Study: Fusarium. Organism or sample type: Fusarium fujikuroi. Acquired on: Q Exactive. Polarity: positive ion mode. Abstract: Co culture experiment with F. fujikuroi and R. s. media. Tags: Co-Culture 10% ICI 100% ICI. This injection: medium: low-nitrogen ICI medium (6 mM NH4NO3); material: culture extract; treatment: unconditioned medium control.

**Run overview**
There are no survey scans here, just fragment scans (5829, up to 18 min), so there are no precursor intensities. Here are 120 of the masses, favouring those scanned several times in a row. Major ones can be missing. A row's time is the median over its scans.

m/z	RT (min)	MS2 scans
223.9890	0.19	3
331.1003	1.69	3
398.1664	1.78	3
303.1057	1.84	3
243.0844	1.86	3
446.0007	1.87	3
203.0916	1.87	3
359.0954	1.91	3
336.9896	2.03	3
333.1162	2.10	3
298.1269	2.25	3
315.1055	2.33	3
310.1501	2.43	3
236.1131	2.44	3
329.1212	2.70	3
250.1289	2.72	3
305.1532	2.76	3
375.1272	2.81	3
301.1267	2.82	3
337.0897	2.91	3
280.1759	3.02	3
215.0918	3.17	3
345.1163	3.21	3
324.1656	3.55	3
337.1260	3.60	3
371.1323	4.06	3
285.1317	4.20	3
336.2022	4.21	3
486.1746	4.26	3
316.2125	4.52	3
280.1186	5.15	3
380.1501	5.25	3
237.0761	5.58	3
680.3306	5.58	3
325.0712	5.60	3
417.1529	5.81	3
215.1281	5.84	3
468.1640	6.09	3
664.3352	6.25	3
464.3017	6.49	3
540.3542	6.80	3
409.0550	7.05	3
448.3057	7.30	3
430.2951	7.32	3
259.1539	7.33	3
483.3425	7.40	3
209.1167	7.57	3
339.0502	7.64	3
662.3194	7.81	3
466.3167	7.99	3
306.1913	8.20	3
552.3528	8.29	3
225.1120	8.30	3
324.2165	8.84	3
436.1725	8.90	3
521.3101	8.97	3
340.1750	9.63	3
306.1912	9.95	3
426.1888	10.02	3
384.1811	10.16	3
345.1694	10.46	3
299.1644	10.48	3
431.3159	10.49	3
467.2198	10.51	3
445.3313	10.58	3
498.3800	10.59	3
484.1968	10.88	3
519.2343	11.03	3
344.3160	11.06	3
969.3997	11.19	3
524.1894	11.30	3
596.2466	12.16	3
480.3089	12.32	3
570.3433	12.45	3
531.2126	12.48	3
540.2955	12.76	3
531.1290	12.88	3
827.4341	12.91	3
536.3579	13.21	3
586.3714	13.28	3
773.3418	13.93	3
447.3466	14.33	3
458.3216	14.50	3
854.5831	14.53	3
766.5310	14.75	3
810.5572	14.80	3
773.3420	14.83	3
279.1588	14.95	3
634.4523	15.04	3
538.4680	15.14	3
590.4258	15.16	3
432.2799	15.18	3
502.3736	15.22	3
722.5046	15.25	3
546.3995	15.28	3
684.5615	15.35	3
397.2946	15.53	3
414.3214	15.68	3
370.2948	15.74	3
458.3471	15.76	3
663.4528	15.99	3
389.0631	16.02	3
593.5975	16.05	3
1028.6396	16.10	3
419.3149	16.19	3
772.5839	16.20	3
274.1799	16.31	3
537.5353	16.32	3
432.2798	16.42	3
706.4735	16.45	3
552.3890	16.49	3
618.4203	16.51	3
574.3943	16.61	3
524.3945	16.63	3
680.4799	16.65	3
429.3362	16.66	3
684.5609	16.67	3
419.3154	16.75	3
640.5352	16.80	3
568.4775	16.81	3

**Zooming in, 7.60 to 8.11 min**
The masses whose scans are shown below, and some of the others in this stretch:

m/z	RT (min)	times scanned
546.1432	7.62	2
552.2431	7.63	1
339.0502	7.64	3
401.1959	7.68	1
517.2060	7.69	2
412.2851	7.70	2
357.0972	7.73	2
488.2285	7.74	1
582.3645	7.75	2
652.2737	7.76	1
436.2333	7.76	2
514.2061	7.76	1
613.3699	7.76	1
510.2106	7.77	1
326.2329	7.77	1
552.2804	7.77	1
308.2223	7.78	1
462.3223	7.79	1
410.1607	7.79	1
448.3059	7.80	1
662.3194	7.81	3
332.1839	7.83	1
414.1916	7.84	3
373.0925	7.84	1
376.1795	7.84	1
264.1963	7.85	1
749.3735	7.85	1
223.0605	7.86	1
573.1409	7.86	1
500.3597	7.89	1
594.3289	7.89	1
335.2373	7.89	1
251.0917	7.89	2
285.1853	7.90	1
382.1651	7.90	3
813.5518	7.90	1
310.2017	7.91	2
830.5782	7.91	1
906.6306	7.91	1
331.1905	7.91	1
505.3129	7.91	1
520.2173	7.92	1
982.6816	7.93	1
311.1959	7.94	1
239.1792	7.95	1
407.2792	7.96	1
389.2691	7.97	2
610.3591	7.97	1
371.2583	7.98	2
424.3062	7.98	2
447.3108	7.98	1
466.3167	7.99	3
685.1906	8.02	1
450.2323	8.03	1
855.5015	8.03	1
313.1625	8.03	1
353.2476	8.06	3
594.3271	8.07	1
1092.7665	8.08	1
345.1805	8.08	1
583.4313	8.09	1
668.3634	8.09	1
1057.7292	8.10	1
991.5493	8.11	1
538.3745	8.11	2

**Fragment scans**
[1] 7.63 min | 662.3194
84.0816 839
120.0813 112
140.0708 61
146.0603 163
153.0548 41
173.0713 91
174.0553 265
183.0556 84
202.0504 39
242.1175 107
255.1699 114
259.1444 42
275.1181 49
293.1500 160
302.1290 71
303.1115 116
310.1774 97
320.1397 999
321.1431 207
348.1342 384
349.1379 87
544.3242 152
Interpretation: Tentative composition C35H44N5O8+.
Peaks: m/z 348.1342 C20H18N3O3+; m/z 320.1397 C19H18N3O2+; m/z 310.1774 C15H24N3O4+; m/z 302.1290 C19H16N3O+; m/z 293.1500 C15H21N2O4+; m/z 275.1181 C18H15N2O+; m/z 259.1444 C15H19N2O2+; m/z 242.1175 C15H16NO2+; m/z 183.0556 C11H7N2O+; m/z 174.0553 C10H8NO2+; m/z 173.0713 C10H9N2O+; m/z 153.0548 C8H9O3+; m/z 146.0603 C9H8NO+; m/z 140.0708 C7H10NO2+; m/z 120.0813 C8H10N+; m/z 84.0816 C5H10N+

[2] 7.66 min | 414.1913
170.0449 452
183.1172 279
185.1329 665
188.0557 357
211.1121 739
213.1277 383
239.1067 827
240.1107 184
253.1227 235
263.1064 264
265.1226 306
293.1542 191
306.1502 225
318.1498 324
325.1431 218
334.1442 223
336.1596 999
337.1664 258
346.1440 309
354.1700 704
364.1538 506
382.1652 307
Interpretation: C23H28NO6+; most likely C23H27NO6 as [M+H]+. No structure assigned.
Peaks: m/z 382.1652 C22H24NO5+; m/z 364.1538 C22H22NO4+; m/z 354.1700 C21H24NO4+; m/z 346.1440 C22H20NO3+; m/z 337.1664 C18H25O6+; m/z 336.1596 C21H22NO3+; m/z 334.1442 C21H20NO3+; m/z 325.1431 C20H21O4+; m/z 318.1498 C21H20NO2+; m/z 306.1502 C20H20NO2+; m/z 293.1542 C20H21O2+; m/z 265.1226 C18H17O2+; m/z 263.1064 C18H15O2+; m/z 253.1227 C17H17O2+; m/z 239.1067 C16H15O2+; m/z 213.1277 C15H17O+; m/z 211.1121 C15H15O+; m/z 188.0557 C7H10NO5+; m/z 185.1329 C14H17+; m/z 183.1172 C14H15+; m/z 170.0449 C7H8NO4+

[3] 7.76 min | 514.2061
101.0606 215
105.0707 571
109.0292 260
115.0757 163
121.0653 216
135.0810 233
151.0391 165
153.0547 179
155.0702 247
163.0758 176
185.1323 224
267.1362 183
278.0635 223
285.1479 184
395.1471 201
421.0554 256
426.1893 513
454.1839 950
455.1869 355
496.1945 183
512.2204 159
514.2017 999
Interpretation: Tentative formulas, best first: C20H37NO12P+, score 0.50. Under C20H37NO12P+: fragments: 496.1945 C20H35NO11P+, 454.1839 C18H33NO10P+, 426.1893 C17H33NO9P+, 395.1471 C16H28O9P+, 285.1479 C11H26O6P+, 278.0635 C6H17NO9P+, 267.1362 C11H24O5P+, 185.1323 C14H17+, 163.0758 C10H11O2+, 155.0702 C8H11O3+, 153.0547 C8H9O3+, 151.0391 C8H7O3+, 135.0810 C9H11O+, 121.0653 C8H9O+, 115.0757 C6H11O2+, 109.0292 C6H5O2+, 105.0707 C8H9+, 101.0606 C5H9O2+. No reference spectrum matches.

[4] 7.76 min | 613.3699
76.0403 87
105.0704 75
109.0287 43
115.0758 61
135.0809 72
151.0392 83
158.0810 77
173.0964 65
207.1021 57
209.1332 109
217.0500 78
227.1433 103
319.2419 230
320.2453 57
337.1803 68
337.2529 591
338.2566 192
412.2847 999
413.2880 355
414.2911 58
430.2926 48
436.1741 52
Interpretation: Low-mass fragments fit 135.0809 C9H11O+, 115.0758 C6H11O2+, 105.0704 C8H9+, 76.0403 C2H6NO2+. Tentative formulas, best first: C31H53N2O10+, score 0.18. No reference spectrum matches.

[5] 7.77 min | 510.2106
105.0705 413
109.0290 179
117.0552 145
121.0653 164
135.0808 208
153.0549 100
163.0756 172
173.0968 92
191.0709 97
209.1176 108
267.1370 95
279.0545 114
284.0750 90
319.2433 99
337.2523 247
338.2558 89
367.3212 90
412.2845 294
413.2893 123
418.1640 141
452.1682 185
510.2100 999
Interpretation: Low-mass fragments fit 135.0808 C9H11O+, 121.0653 C8H9O+, 117.0552 C5H9O3+, 109.0290 C6H5O2+, 105.0705 C8H9+. Formula: undetermined. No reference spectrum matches.

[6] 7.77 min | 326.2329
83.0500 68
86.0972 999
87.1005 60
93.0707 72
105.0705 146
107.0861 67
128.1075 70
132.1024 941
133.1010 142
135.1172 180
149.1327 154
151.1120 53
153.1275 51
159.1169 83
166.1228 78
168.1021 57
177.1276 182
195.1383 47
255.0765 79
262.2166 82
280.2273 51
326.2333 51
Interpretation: Ion formula C18H32NO4+; adduct and structure open. Likely class: Carboxylic acids and derivatives.
Peaks: m/z 326.2333 precursor; m/z 280.2273 C17H30NO2+; m/z 262.2166 C17H28NO+; m/z 195.1383 C12H19O2+; m/z 177.1276 C12H17O+; m/z 168.1021 C9H14NO2+; m/z 166.1228 C10H16NO+; m/z 159.1169 C12H15+; m/z 153.1275 C10H17O+; m/z 151.1120 C10H15O+; m/z 149.1327 C11H17+; m/z 135.1172 C10H15+; m/z 133.1010 C10H13+; m/z 132.1024 C6H14NO2+; m/z 128.1075 C7H14NO+; m/z 107.0861 C8H11+; m/z 105.0705 C8H9+; m/z 93.0707 C7H9+; m/z 86.0972 C5H12N+; m/z 83.0500 C5H7O+
Structure candidates for C18H31NO4 [M+H]+, most likely first: 0.21 N-<9,10-dihydrojasmonoyl>-(S)-isoleucine, CCCCCC1C(=O)CCC1CC(=O)NC(C(=O)O)C(C)CC; 0.79 something else

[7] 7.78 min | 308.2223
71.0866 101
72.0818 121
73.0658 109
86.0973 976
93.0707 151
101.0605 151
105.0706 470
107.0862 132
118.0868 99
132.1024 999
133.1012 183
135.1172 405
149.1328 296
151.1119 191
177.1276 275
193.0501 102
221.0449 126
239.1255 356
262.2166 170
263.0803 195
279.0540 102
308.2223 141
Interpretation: Ion formula C18H30NO3+; adduct and structure open. Likely class: Carboxylic acids and derivatives.
Peaks: m/z 308.2223 precursor; m/z 262.2166 C17H28NO+; m/z 177.1276 C12H17O+; m/z 151.1119 C10H15O+; m/z 149.1328 C11H17+; m/z 135.1172 C10H15+; m/z 133.1012 C10H13+; m/z 132.1024 C6H14NO2+; m/z 118.0868 C5H12NO2+; m/z 107.0862 C8H11+; m/z 105.0706 C8H9+; m/z 101.0605 C5H9O2+; m/z 93.0707 C7H9+; m/z 86.0973 C5H12N+; m/z 73.0658 C4H9O+; m/z 72.0818 C4H10N+; m/z 71.0866 C5H11+

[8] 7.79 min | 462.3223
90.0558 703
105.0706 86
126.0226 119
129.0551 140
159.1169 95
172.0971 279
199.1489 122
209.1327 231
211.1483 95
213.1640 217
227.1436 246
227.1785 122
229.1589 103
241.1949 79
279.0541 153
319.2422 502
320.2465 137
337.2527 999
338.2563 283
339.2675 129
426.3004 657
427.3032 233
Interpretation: Ion formula C27H44NO5+; adduct and structure open. Likely class: Steroids and steroid derivatives.
Peaks: m/z 426.3004 C27H40NO3+; m/z 337.2527 C24H33O+; m/z 319.2422 C24H31+; m/z 241.1949 C18H25+; m/z 229.1589 C16H21O+; m/z 227.1436 C16H19O+; m/z 213.1640 C16H21+; m/z 211.1483 C16H19+; m/z 209.1327 C16H17+; m/z 199.1489 C15H19+; m/z 172.0971 C8H14NO3+; m/z 159.1169 C12H15+; m/z 129.0551 C6H9O3+; m/z 105.0706 C8H9+; m/z 90.0558 C3H8NO2+

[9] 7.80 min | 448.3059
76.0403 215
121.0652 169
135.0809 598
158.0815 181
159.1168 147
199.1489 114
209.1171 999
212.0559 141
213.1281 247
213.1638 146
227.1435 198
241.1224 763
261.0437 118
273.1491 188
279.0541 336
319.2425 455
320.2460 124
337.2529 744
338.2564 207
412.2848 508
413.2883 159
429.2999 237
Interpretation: Likely glycocholic acid, CC(CCC(=O)NCC(=O)O)C1CCC2C3C(O)CC4CC(O)CCC4(C)C3CC(O)C12C or a close isomer (C26H43NO6, [M+H-H2O]+). Likely class: Steroids and steroid derivatives.
Peaks: m/z 412.2848 C26H38NO3+; m/z 337.2529 C24H33O+; m/z 319.2425 C24H31+; m/z 273.1491 C17H21O3+; m/z 241.1224 C16H17O2+; m/z 227.1435 C16H19O+; m/z 213.1638 C16H21+; m/z 213.1281 C15H17O+; m/z 212.0559 C9H10NO5+; m/z 209.1171 C12H17O3+; m/z 199.1489 C15H19+; m/z 159.1168 C12H15+; m/z 158.0815 C7H12NO3+; m/z 135.0809 C9H11O+; m/z 121.0652 C8H9O+; m/z 76.0403 C2H6NO2+

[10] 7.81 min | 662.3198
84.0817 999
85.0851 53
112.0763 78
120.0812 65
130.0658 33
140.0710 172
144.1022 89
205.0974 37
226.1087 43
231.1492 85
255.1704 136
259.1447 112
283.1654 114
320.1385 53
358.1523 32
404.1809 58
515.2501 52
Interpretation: Tentative composition C35H44N5O8+. Likely class: Carboxylic acids and derivatives.
Peaks: m/z 515.2501 C26H35N4O7+; m/z 404.1809 C20H26N3O6+; m/z 283.1654 C14H23N2O4+; m/z 259.1447 C15H19N2O2+; m/z 255.1704 C13H23N2O3+; m/z 231.1492 C14H19N2O+; m/z 144.1022 C7H14NO2+; m/z 140.0710 C7H10NO2+; m/z 120.0812 C8H10N+; m/z 112.0763 C6H10NO+; m/z 84.0817 C5H10N+

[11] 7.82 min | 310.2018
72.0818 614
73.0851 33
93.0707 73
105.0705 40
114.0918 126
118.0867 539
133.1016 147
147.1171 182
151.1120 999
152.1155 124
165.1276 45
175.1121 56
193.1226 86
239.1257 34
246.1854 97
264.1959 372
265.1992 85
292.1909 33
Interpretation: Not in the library, but it fragments like JA-L-Ile (CCC=CCC1C(=O)CCC1CC(=O)NC(C(=O)O)C(C)CC) offset by -14.0157 = -CH2. Formula C17H27NO4, [M+H]+. Most simply one CH2 fewer (demethylated form or lower homolog), position undetermined. The formula is firmer than the structure.
Peaks: m/z 292.1909 C17H26NO3+; m/z 264.1959 C16H26NO2+; m/z 246.1854 C16H24NO+; m/z 193.1226 C12H17O2+; m/z 175.1121 C12H15O+; m/z 165.1276 C11H17O+; m/z 151.1120 C10H15O+; m/z 147.1171 C11H15+; m/z 133.1016 C10H13+; m/z 118.0867 C5H12NO2+; m/z 114.0918 C6H12NO+; m/z 105.0705 C8H9+; m/z 93.0707 C7H9+; m/z 72.0818 C4H10N+

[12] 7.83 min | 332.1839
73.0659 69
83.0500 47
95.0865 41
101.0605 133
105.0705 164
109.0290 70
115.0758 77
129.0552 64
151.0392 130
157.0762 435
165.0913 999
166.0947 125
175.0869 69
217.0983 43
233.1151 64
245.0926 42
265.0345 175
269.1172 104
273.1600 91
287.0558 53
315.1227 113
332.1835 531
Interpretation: Elutes with scan 11, and the two masses fit one molecule, C17H27NO4, as [M+H]+ there and [M+Na]+ here. The ion is then C17H27NNaO4+.
Peaks: m/z 332.1835 precursor; m/z 233.1151 C12H18NaO3+; m/z 165.0913 C10H13O2+; m/z 151.0392 C8H7O3+; m/z 129.0552 C6H9O3+; m/z 115.0758 C6H11O2+; m/z 109.0290 C6H5O2+; m/z 105.0705 C8H9+; m/z 101.0605 C5H9O2+; m/z 95.0865 C7H11+; m/z 83.0500 C5H7O+; m/z 73.0659 C4H9O+

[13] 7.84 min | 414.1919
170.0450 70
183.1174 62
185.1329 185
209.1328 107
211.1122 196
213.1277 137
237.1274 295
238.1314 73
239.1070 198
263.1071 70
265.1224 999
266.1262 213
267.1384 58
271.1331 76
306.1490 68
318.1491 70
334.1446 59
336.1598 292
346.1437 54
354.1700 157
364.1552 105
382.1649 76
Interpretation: Ion formula C23H28NO6+; adduct and structure open.
Peaks: m/z 382.1649 C22H24NO5+; m/z 364.1552 C22H22NO4+; m/z 354.1700 C21H24NO4+; m/z 346.1437 C22H20NO3+; m/z 336.1598 C21H22NO3+; m/z 334.1446 C21H20NO3+; m/z 318.1491 C21H20NO2+; m/z 306.1490 C20H20NO2+; m/z 271.1331 C17H19O3+; m/z 267.1384 C18H19O2+; m/z 265.1224 C18H17O2+; m/z 263.1071 C18H15O2+; m/z 239.1070 C16H15O2+; m/z 237.1274 C17H17O+; m/z 213.1277 C15H17O+; m/z 211.1122 C15H15O+; m/z 209.1328 C16H17+; m/z 185.1329 C14H17+; m/z 183.1174 C14H15+; m/z 170.0450 C7H8NO4+
Structure candidates for C23H29NO7 [M+H-H2O]+, most likely first: 0.10 Fusarin F, CC=C(C=C(C)C=C(C)C=CC=C(C)C(=O)C1(O)C(=O)NC2(CCO)OC21)C(=O)OC; 0.90 something else

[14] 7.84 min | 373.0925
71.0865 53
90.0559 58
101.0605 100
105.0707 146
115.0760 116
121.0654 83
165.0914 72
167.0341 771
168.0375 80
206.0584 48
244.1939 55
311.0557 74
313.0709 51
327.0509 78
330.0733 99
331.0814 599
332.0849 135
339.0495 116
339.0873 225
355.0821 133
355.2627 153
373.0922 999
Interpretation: Ion C19H17O8+; neutral C19H16O8, RDBE 12; structure open.
Peaks: m/z 373.0922 precursor; m/z 355.0821 C19H15O7+; m/z 339.0495 C18H11O7+; m/z 331.0814 C17H15O7+; m/z 330.0733 C17H14O7+•; m/z 327.0509 C17H11O7+; m/z 313.0709 C17H13O6+; m/z 311.0557 C17H11O6+; m/z 167.0341 C8H7O4+; m/z 121.0654 C8H9O+; m/z 105.0707 C8H9+; m/z 101.0605 C5H9O2+

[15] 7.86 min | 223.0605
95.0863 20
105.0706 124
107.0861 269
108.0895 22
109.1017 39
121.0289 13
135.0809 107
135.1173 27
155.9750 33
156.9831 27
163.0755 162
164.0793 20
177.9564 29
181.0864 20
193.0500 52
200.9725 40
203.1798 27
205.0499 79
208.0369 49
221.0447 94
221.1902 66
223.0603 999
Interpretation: Tentative composition C11H11O5+.
Peaks: m/z 223.0603 precursor; m/z 208.0369 C10H8O5+•; m/z 205.0499 C11H9O4+; m/z 193.0500 C10H9O4+; m/z 135.0809 C9H11O+; m/z 121.0289 C7H5O2+; m/z 107.0861 C8H11+; m/z 105.0706 C8H9+

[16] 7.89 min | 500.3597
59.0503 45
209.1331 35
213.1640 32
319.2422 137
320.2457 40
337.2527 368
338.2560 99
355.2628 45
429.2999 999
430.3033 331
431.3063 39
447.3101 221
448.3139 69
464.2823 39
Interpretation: C27H50NO7+; most likely C27H46O7 as [M+NH4]+. No structure assigned. Likely class: Steroids and steroid derivatives.
Peaks: m/z 447.3101 C27H43O5+; m/z 429.2999 C27H41O4+; m/z 355.2628 C24H35O2+; m/z 337.2527 C24H33O+; m/z 59.0503 C3H7O+
Structure candidates for C27H46O7 [M+NH4]+, most likely first: 0.09 CC(CCC(=O)OCC(O)CO)C1CCC2C3C(O)CC4CC(O)CCC4(C)C3CC(O)C12C (in silico); 0.03 CC(CCC(=O)OC(CO)CO)C1CCC2C3C(O)CC4CC(O)CCC4(C)C3CC(O)C12C (in silico); 0.88 something else

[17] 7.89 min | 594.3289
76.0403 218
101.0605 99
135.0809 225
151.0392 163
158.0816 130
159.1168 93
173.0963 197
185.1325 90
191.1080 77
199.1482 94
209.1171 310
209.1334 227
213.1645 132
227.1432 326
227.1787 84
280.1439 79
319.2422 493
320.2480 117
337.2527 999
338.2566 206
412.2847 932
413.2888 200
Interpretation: Low-mass fragments fit 159.1168 C12H15+, 158.0816 C7H12NO3+, 135.0809 C9H11O+, 101.0605 C5H9O2+, 76.0403 C2H6NO2+. Formula: undetermined. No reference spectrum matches.

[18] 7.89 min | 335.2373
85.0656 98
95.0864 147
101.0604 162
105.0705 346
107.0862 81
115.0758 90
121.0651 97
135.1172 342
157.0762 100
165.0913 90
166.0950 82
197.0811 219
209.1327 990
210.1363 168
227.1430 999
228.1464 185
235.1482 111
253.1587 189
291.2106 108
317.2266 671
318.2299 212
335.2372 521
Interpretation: Tentative composition C24H31O+. May be an in-source fragment.
Peaks: m/z 335.2372 precursor; m/z 317.2266 C24H29+; m/z 291.2106 C22H27+; m/z 253.1587 C18H21O+; m/z 235.1482 C18H19+; m/z 227.1430 C16H19O+; m/z 209.1327 C16H17+; m/z 135.1172 C10H15+; m/z 121.0651 C8H9O+; m/z 107.0862 C8H11+; m/z 105.0705 C8H9+; m/z 95.0864 C7H11+; m/z 85.0656 C5H9O+

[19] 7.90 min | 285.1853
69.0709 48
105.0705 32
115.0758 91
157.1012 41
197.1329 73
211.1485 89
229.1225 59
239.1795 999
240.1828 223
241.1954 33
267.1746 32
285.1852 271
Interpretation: Ion formula C19H25O2+; adduct and structure open.
Peaks: m/z 285.1852 precursor; m/z 239.1795 C18H23+; m/z 229.1225 C15H17O2+; m/z 211.1485 C16H19+; m/z 197.1329 C15H17+; m/z 157.1012 C12H13+; m/z 115.0758 C6H11O2+; m/z 69.0709 C5H9+

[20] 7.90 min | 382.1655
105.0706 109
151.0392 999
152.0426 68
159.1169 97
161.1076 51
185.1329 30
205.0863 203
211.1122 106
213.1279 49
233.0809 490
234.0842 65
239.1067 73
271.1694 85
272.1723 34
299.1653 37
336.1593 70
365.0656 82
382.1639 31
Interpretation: Ion formula C22H24NO5+; adduct and structure open. May be an in-source fragment.
Peaks: m/z 382.1639 precursor; m/z 336.1593 C21H22NO3+; m/z 239.1067 C16H15O2+; m/z 233.0809 C13H13O4+; m/z 213.1279 C15H17O+; m/z 211.1122 C15H15O+; m/z 205.0863 C12H13O3+; m/z 159.1169 C12H15+; m/z 151.0392 C8H7O3+; m/z 105.0706 C8H9+

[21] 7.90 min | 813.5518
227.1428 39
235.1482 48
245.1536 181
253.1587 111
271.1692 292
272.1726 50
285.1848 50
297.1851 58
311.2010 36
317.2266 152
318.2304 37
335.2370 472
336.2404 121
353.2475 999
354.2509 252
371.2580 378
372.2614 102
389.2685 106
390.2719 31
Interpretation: Ion formula C48H77O10+; adduct and structure open. Likely class: Steroids and steroid derivatives.
Peaks: m/z 389.2685 C24H37O4+; m/z 371.2580 C24H35O3+; m/z 353.2475 C24H33O2+; m/z 335.2370 C24H31O+; m/z 317.2266 C24H29+; m/z 297.1851 C20H25O2+; m/z 285.1848 C19H25O2+; m/z 271.1692 C18H23O2+; m/z 253.1587 C18H21O+; m/z 245.1536 C16H21O2+; m/z 235.1482 C18H19+

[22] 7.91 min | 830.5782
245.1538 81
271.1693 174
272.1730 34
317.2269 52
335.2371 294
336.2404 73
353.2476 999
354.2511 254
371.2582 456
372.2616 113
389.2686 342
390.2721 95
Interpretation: Ion formula C48H80NO10+; adduct and structure open. Another ion of the same compound would help confirm this.
Peaks: m/z 389.2686 C24H37O4+; m/z 371.2582 C24H35O3+; m/z 353.2476 C24H33O2+; m/z 335.2371 C24H31O+; m/z 317.2269 C24H29+; m/z 271.1693 C18H23O2+; m/z 245.1538 C16H21O2+

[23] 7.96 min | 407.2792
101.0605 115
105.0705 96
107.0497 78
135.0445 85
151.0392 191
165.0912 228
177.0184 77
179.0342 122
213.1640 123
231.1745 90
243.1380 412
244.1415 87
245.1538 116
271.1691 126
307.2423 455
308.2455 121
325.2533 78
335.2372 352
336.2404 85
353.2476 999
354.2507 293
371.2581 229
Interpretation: Level 3: C24H38O5 | [M+H]+ | 3-alpha-7-beta-12-keto or isomer | CC(CCC(=O)O)C1CCC2C3C(O)CC4CC(O)CCC4(C)C3CC(=O)C12C. Compound class: Steroids and steroid derivatives.
Peaks: m/z 371.2581 C24H35O3+; m/z 353.2476 C24H33O2+; m/z 335.2372 C24H31O+; m/z 325.2533 C23H33O+; m/z 307.2423 C23H31+; m/z 245.1538 C16H21O2+; m/z 231.1745 C16H23O+; m/z 213.1640 C16H21+; m/z 105.0705 C8H9+

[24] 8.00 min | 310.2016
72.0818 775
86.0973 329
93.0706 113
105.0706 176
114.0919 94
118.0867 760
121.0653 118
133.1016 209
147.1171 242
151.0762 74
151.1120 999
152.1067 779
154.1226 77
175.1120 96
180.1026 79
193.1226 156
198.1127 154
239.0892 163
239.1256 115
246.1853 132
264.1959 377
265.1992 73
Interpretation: C17H28NO4+; most likely C17H27NO4 as [M+H]+. No structure assigned.
Peaks: m/z 264.1959 C16H26NO2+; m/z 246.1853 C16H24NO+; m/z 198.1127 C10H16NO3+; m/z 193.1226 C12H17O2+; m/z 180.1026 C10H14NO2+; m/z 175.1120 C12H15O+; m/z 154.1226 C9H16NO+; m/z 152.1067 C9H14NO+; m/z 151.1120 C10H15O+; m/z 151.0762 C9H11O2+; m/z 147.1171 C11H15+; m/z 133.1016 C10H13+; m/z 121.0653 C8H9O+; m/z 118.0867 C5H12NO2+; m/z 114.0919 C6H12NO+; m/z 105.0706 C8H9+; m/z 93.0706 C7H9+; m/z 86.0973 C5H12N+; m/z 72.0818 C4H10N+

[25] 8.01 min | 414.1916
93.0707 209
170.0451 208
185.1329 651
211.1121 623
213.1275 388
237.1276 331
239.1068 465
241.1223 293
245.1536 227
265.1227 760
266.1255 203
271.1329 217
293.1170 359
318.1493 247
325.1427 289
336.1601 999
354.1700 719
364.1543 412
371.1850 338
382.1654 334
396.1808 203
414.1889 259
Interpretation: Ion formula C23H28NO6+; adduct and structure open.
Peaks: m/z 414.1889 precursor; m/z 396.1808 C23H26NO5+; m/z 382.1654 C22H24NO5+; m/z 371.1850 C22H27O5+; m/z 364.1543 C22H22NO4+; m/z 354.1700 C21H24NO4+; m/z 336.1601 C21H22NO3+; m/z 318.1493 C21H20NO2+; m/z 293.1170 C19H17O3+; m/z 271.1329 C17H19O3+; m/z 265.1227 C18H17O2+; m/z 245.1536 C16H21O2+; m/z 241.1223 C16H17O2+; m/z 239.1068 C16H15O2+; m/z 237.1276 C17H17O+; m/z 213.1275 C15H17O+; m/z 211.1121 C15H15O+; m/z 185.1329 C14H17+; m/z 170.0451 C7H8NO4+; m/z 93.0707 C7H9+

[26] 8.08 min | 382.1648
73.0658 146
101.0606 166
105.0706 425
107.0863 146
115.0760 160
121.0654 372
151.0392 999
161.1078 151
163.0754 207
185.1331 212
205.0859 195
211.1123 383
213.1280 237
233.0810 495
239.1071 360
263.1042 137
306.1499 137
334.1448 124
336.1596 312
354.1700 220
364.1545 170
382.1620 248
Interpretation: Ion formula C22H24NO5+; adduct and structure open.
Peaks: m/z 382.1620 precursor; m/z 364.1545 C22H22NO4+; m/z 354.1700 C21H24NO4+; m/z 336.1596 C21H22NO3+; m/z 334.1448 C21H20NO3+; m/z 306.1499 C20H20NO2+; m/z 239.1071 C16H15O2+; m/z 233.0810 C13H13O4+; m/z 213.1280 C15H17O+; m/z 211.1123 C15H15O+; m/z 205.0859 C12H13O3+; m/z 185.1331 C14H17+; m/z 163.0754 C10H11O2+; m/z 151.0392 C8H7O3+; m/z 121.0654 C8H9O+; m/z 115.0760 C6H11O2+; m/z 107.0863 C8H11+; m/z 105.0706 C8H9+; m/z 101.0606 C5H9O2+; m/z 73.0658 C4H9O+

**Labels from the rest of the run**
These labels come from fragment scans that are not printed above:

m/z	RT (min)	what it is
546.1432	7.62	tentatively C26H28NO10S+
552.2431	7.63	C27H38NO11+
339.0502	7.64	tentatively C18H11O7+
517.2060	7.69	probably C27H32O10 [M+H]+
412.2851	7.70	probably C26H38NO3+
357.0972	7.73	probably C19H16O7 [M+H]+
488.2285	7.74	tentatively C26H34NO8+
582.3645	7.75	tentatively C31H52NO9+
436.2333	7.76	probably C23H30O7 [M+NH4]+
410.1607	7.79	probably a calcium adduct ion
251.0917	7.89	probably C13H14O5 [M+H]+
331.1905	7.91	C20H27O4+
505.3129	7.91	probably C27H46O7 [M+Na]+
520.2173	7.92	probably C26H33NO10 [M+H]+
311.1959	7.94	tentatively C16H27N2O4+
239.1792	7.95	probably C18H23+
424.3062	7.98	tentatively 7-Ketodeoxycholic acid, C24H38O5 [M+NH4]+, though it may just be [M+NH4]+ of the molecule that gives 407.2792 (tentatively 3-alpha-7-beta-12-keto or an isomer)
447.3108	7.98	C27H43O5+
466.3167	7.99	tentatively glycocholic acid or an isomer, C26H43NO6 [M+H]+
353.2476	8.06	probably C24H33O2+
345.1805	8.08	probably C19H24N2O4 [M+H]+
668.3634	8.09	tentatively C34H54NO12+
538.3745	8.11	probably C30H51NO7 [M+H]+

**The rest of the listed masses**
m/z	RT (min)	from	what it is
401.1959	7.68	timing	probably [M+H-H2O]+ of the molecule that gives 436.2333 (C23H30O7)
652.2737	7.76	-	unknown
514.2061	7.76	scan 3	unknown
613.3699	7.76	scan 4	unknown
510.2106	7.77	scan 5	unknown
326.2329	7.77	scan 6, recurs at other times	C18H32NO4+ (perhaps background, or a peak's tail)
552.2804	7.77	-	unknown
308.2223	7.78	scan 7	C18H30NO3+
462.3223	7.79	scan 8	C27H44NO5+
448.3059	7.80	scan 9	likely glycocholic acid or an isomer, C26H43NO6 [M+H-H2O]+
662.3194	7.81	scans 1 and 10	tentatively C35H44N5O8+
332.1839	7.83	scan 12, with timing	probably [M+Na]+ of the molecule that gives 310.2017 (C17H27NO4)
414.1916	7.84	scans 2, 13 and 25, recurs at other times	probably C23H27NO6 [M+H]+ (perhaps background, or a peak's tail)
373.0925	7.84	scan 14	C19H17O8+
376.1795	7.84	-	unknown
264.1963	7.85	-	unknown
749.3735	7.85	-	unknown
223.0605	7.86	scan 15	tentatively C11H11O5+
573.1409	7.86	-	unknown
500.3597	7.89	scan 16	probably C27H46O7 [M+NH4]+
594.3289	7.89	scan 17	unknown
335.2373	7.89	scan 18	tentatively C24H31O+
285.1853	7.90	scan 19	C19H25O2+
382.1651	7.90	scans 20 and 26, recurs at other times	C22H24NO5+ (perhaps background, or a peak's tail)
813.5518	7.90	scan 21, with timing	probably [2M+H]+ of the molecule that gives 407.2792 (tentatively 3-alpha-7-beta-12-keto or an isomer)
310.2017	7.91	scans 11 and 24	probably C17H27NO4 [M+H]+
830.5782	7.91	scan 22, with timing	probably [2M+NH4]+ of the molecule that gives 407.2792 (tentatively 3-alpha-7-beta-12-keto or an isomer)
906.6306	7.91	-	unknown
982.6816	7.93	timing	probably [2M+NH4]+ of the molecule that gives 500.3597 (C27H46O7)
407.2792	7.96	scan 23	tentatively 3-alpha-7-beta-12-keto or an isomer, C24H38O5 [M+H]+
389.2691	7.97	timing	probably [M+H-H2O]+ of the molecule that gives 407.2792 (tentatively 3-alpha-7-beta-12-keto or an isomer)
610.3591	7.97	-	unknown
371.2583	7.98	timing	probably [M+H-2H2O]+ of the molecule that gives 407.2792 (tentatively 3-alpha-7-beta-12-keto or an isomer)
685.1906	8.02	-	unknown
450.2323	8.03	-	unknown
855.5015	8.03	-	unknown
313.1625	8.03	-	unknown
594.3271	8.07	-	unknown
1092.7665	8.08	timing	probably [2M+NH4]+ of the molecule that gives 538.3745 (C30H51NO7)
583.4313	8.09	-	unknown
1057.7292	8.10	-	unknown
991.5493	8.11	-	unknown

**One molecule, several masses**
- At 7.76 min, 2 masses probably come from one molecule, C23H30O7: 436.2333 [M+NH4]+ and 401.1959 [M+H-H2O]+.
- At 7.89 min, 2 masses probably come from one molecule, C27H46O7: 500.3597 [M+NH4]+ and 982.6816 [2M+NH4]+.
- At 7.91 min, 2 masses probably come from one molecule, C17H27NO4: 310.2017 [M+H]+ and 332.1839 [M+Na]+.
- At 7.96 min, 5 masses probably come from one molecule, tentatively 3-alpha-7-beta-12-keto or an isomer (C24H38O5): 407.2792 [M+H]+, 389.2691 [M+H-H2O]+, 371.2583 [M+H-2H2O]+, 813.5518 [2M+H]+ and 830.5782 [2M+NH4]+.
- At 8.11 min, 2 masses probably come from one molecule, C30H51NO7: 538.3745 [M+H]+ and 1092.7665 [2M+NH4]+.